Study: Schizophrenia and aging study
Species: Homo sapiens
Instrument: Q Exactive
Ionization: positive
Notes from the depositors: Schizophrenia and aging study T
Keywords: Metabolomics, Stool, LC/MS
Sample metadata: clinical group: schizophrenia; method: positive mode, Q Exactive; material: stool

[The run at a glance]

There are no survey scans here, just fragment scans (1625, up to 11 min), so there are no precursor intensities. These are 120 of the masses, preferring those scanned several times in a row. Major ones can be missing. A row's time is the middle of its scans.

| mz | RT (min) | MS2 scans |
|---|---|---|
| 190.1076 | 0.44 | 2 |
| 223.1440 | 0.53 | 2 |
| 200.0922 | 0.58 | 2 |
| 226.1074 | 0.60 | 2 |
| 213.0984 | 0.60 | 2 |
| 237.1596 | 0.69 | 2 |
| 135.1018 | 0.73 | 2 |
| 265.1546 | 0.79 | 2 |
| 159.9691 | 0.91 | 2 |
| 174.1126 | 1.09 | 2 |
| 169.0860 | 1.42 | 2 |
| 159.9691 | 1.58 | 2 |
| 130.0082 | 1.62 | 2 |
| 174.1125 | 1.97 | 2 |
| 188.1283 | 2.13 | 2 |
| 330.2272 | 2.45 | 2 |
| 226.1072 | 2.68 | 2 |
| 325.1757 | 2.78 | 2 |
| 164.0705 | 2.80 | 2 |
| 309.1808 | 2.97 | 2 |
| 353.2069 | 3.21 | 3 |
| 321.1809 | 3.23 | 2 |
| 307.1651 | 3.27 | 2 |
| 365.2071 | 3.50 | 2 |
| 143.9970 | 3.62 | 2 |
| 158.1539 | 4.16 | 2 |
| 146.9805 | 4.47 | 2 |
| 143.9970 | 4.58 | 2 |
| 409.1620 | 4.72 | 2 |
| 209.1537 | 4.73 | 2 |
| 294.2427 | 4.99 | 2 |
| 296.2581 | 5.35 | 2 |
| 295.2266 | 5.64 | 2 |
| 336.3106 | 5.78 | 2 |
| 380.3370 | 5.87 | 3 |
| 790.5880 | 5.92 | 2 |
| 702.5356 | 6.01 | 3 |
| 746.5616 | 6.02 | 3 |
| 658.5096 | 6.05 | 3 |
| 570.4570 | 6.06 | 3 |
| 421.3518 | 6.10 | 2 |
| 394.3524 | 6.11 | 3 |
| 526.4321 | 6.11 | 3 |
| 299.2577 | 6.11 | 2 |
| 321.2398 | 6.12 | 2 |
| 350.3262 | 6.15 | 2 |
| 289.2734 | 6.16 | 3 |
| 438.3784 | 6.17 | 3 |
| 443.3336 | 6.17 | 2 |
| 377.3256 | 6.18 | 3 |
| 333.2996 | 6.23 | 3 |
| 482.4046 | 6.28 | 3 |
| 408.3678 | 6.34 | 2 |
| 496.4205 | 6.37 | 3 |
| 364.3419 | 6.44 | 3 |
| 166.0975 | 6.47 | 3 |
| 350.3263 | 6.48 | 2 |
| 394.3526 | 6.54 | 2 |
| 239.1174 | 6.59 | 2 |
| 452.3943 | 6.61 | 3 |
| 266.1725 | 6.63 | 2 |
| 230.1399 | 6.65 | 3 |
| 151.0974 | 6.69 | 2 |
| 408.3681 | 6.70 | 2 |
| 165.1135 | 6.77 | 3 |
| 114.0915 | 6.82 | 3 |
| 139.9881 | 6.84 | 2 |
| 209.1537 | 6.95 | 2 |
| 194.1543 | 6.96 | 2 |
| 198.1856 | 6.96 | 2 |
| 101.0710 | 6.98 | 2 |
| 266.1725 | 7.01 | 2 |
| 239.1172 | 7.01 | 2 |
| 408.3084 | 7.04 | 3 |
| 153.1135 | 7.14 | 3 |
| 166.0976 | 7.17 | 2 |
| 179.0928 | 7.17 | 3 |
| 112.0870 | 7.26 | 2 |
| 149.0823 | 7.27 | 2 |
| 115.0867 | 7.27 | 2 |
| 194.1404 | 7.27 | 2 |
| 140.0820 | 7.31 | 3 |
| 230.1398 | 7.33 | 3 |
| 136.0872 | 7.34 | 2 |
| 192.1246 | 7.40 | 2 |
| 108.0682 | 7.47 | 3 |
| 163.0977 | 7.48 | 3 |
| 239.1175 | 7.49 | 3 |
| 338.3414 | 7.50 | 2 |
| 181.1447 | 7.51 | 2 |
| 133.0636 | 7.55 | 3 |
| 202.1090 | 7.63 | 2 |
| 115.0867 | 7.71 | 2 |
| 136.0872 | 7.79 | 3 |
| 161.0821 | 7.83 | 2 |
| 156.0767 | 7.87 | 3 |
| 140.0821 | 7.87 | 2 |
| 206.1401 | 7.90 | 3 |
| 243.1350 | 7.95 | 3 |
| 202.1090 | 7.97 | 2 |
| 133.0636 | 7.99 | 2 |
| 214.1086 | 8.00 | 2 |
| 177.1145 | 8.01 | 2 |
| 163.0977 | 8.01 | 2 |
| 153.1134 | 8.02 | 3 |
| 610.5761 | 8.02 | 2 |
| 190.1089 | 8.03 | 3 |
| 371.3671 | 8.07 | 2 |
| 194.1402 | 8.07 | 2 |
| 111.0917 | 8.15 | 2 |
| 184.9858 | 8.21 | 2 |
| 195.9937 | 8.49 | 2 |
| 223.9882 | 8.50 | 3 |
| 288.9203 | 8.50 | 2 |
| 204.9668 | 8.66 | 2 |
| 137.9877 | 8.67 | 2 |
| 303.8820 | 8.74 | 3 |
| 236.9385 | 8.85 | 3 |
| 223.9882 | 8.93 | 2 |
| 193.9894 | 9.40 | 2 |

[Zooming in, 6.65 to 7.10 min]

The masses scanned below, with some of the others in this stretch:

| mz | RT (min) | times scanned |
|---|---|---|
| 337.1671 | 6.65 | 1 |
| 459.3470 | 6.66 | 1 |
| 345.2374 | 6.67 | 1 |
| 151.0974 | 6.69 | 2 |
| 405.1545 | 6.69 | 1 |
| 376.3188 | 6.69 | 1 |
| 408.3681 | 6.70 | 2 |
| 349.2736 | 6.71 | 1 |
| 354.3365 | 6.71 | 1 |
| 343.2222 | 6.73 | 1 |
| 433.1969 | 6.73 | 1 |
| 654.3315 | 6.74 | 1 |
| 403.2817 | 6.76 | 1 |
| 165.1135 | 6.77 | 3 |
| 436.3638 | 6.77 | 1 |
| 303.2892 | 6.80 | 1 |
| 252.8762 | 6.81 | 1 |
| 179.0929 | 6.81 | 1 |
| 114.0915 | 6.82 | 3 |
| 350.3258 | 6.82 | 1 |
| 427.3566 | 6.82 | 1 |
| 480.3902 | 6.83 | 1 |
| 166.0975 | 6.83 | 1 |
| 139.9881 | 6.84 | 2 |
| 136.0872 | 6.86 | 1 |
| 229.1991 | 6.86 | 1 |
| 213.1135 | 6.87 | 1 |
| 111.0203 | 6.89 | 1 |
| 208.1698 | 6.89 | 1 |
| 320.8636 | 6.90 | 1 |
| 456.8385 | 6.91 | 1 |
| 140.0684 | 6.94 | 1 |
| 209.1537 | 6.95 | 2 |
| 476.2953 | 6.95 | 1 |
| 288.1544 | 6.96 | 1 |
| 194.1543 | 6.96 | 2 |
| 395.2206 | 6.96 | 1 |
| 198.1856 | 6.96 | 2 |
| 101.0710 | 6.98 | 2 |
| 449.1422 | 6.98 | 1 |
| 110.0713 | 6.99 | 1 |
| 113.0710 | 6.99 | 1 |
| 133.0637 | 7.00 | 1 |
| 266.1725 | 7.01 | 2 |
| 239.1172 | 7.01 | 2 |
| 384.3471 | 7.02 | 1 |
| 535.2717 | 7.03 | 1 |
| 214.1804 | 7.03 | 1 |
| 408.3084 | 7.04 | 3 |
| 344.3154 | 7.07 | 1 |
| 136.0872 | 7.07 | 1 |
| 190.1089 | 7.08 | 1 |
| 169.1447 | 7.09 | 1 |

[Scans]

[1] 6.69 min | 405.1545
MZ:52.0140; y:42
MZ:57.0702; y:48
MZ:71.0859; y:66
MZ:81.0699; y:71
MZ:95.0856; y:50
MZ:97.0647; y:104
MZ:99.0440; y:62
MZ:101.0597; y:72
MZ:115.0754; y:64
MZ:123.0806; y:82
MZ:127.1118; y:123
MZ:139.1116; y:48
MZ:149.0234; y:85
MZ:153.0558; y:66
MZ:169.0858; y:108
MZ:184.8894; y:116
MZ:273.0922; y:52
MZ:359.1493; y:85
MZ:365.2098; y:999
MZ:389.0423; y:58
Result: Low-mass fragments fit 127.1118 C8H15O+, 123.0806 C8H11O+, 101.0597 C5H9O2+, 97.0647 C6H9O+, 81.0699 C6H9+.

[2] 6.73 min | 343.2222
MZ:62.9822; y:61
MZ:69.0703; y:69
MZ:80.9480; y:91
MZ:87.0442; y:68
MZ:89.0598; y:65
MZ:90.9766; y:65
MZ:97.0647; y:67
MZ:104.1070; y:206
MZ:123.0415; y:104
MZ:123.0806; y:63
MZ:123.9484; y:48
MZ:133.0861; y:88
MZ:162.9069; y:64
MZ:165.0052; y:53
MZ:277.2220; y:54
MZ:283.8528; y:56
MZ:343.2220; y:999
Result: Low-mass fragments fit 133.0861 C6H13O3+, 104.1070 C5H14NO+, 97.0647 C6H9O+, 87.0442 C4H7O2+, 69.0703 C5H9+. Possible markers: 133.0861 (polyethylene glycol unit), 104.1070 (choline).

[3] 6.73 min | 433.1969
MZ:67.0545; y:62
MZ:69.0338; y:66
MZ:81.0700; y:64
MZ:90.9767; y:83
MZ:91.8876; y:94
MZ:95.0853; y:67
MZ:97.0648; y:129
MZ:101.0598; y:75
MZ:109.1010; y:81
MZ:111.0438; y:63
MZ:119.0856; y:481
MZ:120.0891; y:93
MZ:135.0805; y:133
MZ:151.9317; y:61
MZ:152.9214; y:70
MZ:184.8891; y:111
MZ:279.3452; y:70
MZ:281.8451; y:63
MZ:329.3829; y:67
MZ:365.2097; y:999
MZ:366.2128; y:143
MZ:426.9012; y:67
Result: Low-mass fragments fit 135.0805 C9H11O+, 119.0856 C9H11+, 109.1010 C8H13+, 101.0598 C5H9O2+, 97.0648 C6H9O+.

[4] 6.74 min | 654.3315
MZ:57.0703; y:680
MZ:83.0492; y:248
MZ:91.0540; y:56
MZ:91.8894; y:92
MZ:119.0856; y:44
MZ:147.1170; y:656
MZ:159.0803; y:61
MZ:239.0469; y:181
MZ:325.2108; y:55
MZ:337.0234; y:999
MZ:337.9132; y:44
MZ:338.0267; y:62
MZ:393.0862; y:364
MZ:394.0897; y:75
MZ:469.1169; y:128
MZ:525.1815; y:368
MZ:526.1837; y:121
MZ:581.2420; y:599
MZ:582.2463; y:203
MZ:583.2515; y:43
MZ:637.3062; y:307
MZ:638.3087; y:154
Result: Assigned ions: 337.0234 C11H15O8P2+, 57.0703 C4H9+. C33H54NO8P2+; most likely C33H50O8P2 as [M+NH4]+. No structure assigned. (p = 0.75).
Ranked candidates for C33H50O8P2 [M+NH4]+: 0.39 CC(C)(C)c1ccc(OP2(=O)OCC3(CO2)COP(=O)(Oc2ccc(C(C)(C)C)cc2C(C)(C)C)OC3)c(C(C)(C)C)c1 | 0.61 none of these

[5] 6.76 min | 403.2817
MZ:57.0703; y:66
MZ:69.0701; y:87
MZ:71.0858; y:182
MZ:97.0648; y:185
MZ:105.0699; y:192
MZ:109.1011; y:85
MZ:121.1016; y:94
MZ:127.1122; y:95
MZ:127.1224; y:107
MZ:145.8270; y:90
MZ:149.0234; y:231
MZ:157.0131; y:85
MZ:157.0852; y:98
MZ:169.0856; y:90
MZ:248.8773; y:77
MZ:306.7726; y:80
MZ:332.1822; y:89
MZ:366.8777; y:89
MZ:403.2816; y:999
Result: Tentative composition C23H40NaO4+. This scan alone may not settle the call. (p = 0.73)

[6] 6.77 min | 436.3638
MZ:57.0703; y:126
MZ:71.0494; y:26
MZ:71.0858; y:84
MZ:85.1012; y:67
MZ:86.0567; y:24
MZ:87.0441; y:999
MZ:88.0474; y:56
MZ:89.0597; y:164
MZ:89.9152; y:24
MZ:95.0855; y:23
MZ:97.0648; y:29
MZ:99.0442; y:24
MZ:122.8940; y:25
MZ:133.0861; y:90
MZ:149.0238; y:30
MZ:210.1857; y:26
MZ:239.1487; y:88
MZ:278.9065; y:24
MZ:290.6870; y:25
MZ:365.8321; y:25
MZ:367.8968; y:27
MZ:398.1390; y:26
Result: Assigned ions: 239.1487 C10H23O6+, 87.0441 C4H7O2+, 57.0703 C4H9+. C23H50NO6+; most likely C23H46O6 as [M+NH4]+. No structure assigned. (p = 0.81).
Ranked candidates for C23H46O6 [M+NH4]+: 0.48 2-[2-[2-(2-tridecoxyethoxy)ethoxy]ethoxy]ethyl acetate, CCCCCCCCCCCCCOCCOCCOCCOCCOC(C)=O | 0.52 none of these

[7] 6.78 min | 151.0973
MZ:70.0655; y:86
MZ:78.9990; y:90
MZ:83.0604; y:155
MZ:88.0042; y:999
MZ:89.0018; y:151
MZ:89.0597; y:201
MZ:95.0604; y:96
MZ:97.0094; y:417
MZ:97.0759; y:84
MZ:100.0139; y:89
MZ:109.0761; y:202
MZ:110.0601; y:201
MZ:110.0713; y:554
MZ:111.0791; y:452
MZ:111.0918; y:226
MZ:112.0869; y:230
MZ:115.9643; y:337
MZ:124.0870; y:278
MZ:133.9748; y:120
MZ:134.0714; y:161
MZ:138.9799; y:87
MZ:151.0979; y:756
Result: Tentative composition C7H11N4+. This scan alone may not settle the call.

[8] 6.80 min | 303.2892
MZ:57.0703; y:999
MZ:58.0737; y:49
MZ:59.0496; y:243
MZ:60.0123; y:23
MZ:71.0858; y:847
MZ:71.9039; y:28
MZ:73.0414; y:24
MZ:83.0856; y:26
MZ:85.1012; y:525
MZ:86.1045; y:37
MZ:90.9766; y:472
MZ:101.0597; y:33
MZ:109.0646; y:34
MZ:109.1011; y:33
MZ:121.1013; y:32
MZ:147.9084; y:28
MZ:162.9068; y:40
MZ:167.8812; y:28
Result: Assigned ions: 85.1012 C6H13+, 71.0858 C5H11+, 59.0496 C3H7O+, 57.0703 C4H9+. Tentatively 1-(1-dodecoxypropan-2-yloxy)propan-2-ol, CCCCCCCCCCCCOCC(C)OCC(C)O or a related isomer (C18H38O3, [M+H]+). (p = 0.54) Likely class: Organooxygen compounds.

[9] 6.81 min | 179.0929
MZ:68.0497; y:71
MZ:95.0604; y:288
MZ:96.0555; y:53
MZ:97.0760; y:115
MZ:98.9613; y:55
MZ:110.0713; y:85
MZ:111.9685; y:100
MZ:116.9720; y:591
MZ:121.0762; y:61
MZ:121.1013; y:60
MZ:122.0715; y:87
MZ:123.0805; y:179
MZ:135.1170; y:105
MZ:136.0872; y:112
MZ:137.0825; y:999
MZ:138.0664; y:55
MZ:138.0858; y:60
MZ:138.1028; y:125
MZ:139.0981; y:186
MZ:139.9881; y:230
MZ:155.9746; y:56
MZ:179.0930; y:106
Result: Fragments: 137.0825 C6H9N4+, 97.0760 C5H9N2+, 95.0604 C5H7N2+. Tentative composition C8H11N4O+. (p = 0.79)

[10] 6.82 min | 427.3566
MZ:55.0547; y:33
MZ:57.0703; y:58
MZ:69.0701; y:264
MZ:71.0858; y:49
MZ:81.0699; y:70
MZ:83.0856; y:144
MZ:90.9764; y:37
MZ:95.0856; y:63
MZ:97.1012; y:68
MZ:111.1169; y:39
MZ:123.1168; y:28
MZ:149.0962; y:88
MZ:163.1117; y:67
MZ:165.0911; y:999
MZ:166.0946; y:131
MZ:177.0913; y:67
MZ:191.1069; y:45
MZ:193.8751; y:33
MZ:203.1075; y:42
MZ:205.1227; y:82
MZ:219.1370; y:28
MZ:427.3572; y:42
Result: Fragments: 205.1227 C13H17O2+, 165.0911 C10H13O2+, 149.0962 C10H13O+, 83.0856 C6H11+, 81.0699 C6H9+, 69.0701 C5H9+. C29H47O2+; most likely C29H46O2 as [M+H]+. No structure assigned. (p = 0.83). Likely class: Prenol lipids.
Ranked candidates for C29H46O2 [M+H]+: 0.49 CC(C)=CCCC(C)=CCCC(C)CCCC1(C)CCc2c(C)c(O)c(C)c(C)c2O1 | 0.51 none of these

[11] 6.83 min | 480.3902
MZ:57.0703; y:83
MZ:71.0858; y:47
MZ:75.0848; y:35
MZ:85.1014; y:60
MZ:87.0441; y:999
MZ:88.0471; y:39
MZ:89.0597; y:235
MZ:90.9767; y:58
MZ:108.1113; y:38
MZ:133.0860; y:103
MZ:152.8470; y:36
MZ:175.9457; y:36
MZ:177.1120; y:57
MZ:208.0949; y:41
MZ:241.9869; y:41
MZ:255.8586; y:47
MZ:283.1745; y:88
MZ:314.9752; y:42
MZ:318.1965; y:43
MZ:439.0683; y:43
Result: Tentatively CCCCCCCCCCCCCOCCOCCOCCOCCOCCOC(C)=O or a related isomer (C25H50O7, [M+NH4]+). (p = 0.66)

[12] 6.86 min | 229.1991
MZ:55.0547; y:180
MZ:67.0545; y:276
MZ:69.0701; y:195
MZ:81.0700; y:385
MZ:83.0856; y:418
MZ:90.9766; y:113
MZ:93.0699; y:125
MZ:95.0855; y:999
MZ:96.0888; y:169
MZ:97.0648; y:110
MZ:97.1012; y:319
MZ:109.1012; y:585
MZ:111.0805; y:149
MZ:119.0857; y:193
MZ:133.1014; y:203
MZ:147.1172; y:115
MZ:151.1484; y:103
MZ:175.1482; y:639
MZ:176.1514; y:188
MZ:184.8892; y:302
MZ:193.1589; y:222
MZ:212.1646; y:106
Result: C13H26NO2+; most likely C13H25NO2 as [M+H]+. No structure assigned. The selected precursor is its M+1 isotope peak. (p = 0.80)

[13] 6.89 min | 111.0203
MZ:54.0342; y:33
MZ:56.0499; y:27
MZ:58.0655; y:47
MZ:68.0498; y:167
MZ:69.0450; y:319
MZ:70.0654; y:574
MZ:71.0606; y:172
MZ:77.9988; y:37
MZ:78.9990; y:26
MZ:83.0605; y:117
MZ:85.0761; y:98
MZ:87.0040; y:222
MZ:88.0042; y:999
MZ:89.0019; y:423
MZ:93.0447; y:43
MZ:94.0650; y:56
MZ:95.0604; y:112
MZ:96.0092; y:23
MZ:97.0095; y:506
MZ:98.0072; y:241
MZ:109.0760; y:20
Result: No confident match or formula.

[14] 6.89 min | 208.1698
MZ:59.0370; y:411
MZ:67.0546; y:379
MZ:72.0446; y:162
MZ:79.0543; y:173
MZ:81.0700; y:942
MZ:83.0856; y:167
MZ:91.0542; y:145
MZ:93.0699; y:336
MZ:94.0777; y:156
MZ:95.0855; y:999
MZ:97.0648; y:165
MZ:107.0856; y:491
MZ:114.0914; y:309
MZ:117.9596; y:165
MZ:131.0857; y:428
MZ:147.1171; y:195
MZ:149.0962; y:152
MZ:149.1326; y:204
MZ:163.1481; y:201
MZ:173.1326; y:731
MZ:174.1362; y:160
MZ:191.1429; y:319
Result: Assigned ions: 173.1326 C13H17+, 107.0856 C8H11+, 95.0855 C7H11+, 81.0700 C6H9+. Tentatively the lipid FA 13:3 amide (C13H21NO, [M+H]+). (p = 0.54)

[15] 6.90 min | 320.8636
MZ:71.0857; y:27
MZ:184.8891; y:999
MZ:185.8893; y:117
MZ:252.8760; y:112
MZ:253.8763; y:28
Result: Reads as inorganic or metal-containing ion. (p = 0.80)

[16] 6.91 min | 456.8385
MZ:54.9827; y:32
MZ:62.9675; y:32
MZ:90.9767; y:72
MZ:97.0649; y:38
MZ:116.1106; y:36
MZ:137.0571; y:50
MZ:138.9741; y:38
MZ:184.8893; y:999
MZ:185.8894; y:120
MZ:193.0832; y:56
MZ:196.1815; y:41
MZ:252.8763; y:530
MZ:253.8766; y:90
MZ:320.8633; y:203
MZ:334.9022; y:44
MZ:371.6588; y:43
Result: Reads as inorganic or metal-containing ion. (p = 0.80)

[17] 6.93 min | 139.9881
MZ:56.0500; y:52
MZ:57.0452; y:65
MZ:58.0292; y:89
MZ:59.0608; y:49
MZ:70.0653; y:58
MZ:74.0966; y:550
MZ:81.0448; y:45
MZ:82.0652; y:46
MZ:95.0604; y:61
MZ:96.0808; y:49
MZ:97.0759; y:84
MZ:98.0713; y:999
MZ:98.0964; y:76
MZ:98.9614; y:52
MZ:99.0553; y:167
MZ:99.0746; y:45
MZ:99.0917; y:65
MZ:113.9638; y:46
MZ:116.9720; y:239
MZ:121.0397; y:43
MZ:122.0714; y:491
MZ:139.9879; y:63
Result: Unassigned.

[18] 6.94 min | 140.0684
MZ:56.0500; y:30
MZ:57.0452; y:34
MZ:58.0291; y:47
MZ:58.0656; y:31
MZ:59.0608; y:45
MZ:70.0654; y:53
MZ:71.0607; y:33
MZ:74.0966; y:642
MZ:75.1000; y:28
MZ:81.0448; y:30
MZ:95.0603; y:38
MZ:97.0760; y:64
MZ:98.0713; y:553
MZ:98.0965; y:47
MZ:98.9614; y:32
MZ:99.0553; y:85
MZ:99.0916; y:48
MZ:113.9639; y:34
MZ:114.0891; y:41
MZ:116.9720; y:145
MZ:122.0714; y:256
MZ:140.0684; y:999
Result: Low-mass fragments fit 99.0553 C4H7N2O+, 98.0713 C4H8N3+, 70.0654 C4H8N+, 59.0608 C2H7N2+, 58.0291 C2H4NO+.

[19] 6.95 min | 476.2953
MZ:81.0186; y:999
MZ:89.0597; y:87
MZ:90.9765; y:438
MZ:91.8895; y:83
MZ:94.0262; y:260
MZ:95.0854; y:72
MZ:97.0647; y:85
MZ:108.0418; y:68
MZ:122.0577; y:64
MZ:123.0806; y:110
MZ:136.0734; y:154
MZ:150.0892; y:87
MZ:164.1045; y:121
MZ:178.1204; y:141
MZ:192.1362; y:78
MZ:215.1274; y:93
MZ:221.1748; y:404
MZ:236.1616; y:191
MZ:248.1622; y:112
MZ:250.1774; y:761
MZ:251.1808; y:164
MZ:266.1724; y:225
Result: Low-mass fragments fit 123.0806 C8H11O+, 97.0647 C6H9O+, 95.0854 C7H11+, 89.0597 C4H9O2+.

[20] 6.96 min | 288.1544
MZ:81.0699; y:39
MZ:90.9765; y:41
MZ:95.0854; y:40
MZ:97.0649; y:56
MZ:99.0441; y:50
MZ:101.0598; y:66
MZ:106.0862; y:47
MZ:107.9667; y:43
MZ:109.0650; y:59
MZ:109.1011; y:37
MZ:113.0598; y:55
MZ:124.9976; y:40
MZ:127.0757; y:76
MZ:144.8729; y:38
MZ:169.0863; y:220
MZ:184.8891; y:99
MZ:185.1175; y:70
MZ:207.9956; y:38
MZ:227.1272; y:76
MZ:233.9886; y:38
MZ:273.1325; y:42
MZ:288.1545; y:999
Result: Low-mass fragments fit 169.0863 C9H13O3+, 127.0757 C7H11O2+, 109.0650 C7H9O+, 101.0598 C5H9O2+, 97.0649 C6H9O+.

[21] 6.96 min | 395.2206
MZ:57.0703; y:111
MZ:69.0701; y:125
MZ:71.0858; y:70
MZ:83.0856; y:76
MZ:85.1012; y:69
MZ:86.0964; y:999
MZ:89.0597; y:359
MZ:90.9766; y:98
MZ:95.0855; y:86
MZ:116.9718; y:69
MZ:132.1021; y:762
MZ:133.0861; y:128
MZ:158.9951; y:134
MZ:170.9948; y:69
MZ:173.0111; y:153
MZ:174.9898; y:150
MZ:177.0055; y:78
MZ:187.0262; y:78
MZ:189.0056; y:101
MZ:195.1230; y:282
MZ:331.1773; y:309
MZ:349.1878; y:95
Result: Ranked ion formulas (unconfirmed): C17H35N2O6S+, score 0.10. Low-mass fragments fit 133.0861 C6H13O3+, 132.1021 C6H14NO2+, 89.0597 C4H9O2+, 86.0964 C5H12N+, 69.0701 C5H9+. Possible markers: 89.0597 (polyethylene glycol unit), 86.0964 (leucine or isoleucine immonium).

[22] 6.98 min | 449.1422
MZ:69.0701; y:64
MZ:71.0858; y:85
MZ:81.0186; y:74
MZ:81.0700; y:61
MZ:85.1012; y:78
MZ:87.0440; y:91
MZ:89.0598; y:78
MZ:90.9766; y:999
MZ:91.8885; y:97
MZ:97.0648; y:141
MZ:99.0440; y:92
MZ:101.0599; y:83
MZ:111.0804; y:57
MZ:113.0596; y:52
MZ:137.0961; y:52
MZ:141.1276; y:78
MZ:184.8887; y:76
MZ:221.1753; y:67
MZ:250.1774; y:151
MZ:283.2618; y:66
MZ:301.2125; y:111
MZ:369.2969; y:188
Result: Low-mass fragments fit 101.0599 C5H9O2+, 99.0440 C5H7O2+, 97.0648 C6H9O+, 87.0440 C4H7O2+, 71.0858 C5H11+.

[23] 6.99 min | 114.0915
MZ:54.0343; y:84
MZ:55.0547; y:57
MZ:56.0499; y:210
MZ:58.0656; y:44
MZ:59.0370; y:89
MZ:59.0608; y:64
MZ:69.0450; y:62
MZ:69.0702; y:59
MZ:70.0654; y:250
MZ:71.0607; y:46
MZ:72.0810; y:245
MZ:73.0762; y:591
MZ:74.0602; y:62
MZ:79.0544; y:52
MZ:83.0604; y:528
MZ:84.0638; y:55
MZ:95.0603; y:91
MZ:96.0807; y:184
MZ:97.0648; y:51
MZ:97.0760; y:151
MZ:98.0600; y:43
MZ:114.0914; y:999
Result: Peaks explained: 72.0810 C4H10N+, 70.0654 C4H8N+, 56.0499 C3H6N+. C6H12NO+; most likely C6H11NO as [M+H]+. No structure assigned.

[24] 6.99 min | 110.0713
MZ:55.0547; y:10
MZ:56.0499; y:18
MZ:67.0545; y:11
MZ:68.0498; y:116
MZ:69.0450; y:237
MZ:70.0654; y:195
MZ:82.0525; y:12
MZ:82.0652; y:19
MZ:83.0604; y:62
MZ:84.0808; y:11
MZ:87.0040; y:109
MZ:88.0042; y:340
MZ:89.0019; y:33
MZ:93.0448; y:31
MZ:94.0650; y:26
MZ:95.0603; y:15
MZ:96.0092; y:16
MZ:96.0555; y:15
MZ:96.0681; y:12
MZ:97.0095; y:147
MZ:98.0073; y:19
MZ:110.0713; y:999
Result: Assigned ions: 83.0604 C4H7N2+, 70.0654 C4H8N+, 69.0450 C3H5N2+, 68.0498 C4H6N+. Composition C5H8N3+; not identified further. (p = 1.00)

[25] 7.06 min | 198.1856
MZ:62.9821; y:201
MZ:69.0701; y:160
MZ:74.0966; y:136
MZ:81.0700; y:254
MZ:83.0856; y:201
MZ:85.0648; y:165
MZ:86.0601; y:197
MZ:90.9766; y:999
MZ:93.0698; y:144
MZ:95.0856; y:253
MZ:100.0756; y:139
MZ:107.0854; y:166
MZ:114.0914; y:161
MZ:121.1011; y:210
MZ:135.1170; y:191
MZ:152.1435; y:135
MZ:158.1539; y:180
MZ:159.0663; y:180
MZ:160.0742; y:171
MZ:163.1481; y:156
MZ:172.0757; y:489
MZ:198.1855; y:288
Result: Peaks explained: 121.1011 C9H13+, 95.0856 C7H11+, 81.0700 C6H9+. C12H24NO+; most likely C12H23NO as [M+H]+. No structure assigned. (p = 0.85)

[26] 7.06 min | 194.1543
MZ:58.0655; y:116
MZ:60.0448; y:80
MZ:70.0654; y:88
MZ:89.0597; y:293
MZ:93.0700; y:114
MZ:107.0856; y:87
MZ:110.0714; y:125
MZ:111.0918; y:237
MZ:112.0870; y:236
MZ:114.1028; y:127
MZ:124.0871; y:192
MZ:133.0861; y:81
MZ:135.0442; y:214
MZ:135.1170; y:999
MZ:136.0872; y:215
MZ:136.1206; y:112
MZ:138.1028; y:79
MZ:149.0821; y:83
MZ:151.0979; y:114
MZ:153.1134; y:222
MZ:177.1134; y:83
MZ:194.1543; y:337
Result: Tentative composition C12H20NO+. This scan alone may not settle the call.

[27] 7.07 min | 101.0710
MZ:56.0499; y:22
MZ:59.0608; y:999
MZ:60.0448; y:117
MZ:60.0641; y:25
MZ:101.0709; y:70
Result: Assigned product ions: 60.0448 C2H6NO+, 59.0608 C2H7N2+. C4H9N2O+; most likely C4H8N2O as [M+H]+. No structure assigned. (p = 0.78).
Ranked candidates for C4H8N2O [M+H]+: 0.19 N-(1-aminoethenyl)acetamide, C=C(N)NC(C)=O | 0.07 N-(methyliminomethyl)acetamide, CN=CNC(C)=O | 0.74 none of these

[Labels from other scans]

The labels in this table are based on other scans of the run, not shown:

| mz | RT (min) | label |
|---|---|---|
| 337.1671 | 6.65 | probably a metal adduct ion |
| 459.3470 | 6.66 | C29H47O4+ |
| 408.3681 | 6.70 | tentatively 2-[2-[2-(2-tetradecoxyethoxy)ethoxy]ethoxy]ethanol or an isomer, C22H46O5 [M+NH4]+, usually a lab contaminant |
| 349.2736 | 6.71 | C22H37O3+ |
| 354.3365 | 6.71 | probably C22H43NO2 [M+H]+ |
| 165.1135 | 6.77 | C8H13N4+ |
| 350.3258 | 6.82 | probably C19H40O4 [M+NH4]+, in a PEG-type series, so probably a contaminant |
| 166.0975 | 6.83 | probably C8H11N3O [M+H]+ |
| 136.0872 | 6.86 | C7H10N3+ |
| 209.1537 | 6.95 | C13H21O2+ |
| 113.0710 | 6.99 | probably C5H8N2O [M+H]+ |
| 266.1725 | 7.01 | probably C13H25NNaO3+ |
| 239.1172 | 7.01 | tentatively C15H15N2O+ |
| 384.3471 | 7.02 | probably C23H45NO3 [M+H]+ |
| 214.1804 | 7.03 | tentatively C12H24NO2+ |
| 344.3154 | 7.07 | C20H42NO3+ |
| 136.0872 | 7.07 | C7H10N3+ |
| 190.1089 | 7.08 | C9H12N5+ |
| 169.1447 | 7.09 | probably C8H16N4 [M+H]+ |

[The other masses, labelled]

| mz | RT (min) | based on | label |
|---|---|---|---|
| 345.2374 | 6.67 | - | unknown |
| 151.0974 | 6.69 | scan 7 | tentatively C7H11N4+ |
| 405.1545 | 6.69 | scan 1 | unknown |
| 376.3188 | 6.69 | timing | probably [M+Na]+ of the molecule that gives 354.3365 (C22H43NO2) |
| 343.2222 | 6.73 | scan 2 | unknown |
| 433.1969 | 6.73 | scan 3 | unknown |
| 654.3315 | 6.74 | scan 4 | probably C33H50O8P2 [M+NH4]+ |
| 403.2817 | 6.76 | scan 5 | tentatively C23H40NaO4+ |
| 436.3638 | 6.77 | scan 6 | probably C23H46O6 [M+NH4]+ |
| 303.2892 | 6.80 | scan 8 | tentatively 1-(1-dodecoxypropan-2-yloxy)propan-2-ol or an isomer, C18H38O3 [M+H]+, usually a lab contaminant |
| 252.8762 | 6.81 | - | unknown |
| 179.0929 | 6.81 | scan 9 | tentatively C8H11N4O+ |
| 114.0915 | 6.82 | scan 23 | probably C6H11NO [M+H]+ |
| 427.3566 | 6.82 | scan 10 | probably C29H46O2 [M+H]+ |
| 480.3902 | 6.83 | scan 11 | tentatively CCCCCCCCCCCCCOCCOCCOCCOCCOCCOC(C)=O or an isomer, C25H50O7 [M+NH4]+, usually a lab contaminant |
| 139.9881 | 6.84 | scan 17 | unknown |
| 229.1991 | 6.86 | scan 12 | perhaps an isotope peak of C13H26NO2+ |
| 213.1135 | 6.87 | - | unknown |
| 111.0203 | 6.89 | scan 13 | unknown |
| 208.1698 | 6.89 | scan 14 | tentatively FA 13:3 amide, C13H21NO [M+H]+ |
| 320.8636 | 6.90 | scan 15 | probably an inorganic or metal-containing ion |
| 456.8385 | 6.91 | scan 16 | probably an inorganic or metal-containing ion |
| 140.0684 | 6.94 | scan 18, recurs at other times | unknown (perhaps background, or a peak's tail) |
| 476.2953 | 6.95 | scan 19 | unknown |
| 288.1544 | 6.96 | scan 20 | unknown |
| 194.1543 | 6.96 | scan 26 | tentatively C12H20NO+ |
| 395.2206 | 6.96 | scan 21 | unknown |
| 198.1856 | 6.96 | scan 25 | probably C12H23NO [M+H]+ |
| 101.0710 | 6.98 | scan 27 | probably C4H8N2O [M+H]+ |
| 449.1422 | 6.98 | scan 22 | unknown |
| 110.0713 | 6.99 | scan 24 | C5H8N3+ |
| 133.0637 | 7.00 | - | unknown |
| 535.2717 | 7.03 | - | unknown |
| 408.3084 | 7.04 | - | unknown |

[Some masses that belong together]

- At 6.71 min, 2 masses probably come from one molecule, C22H43NO2: 354.3365 [M+H]+ and 376.3188 [M+Na]+.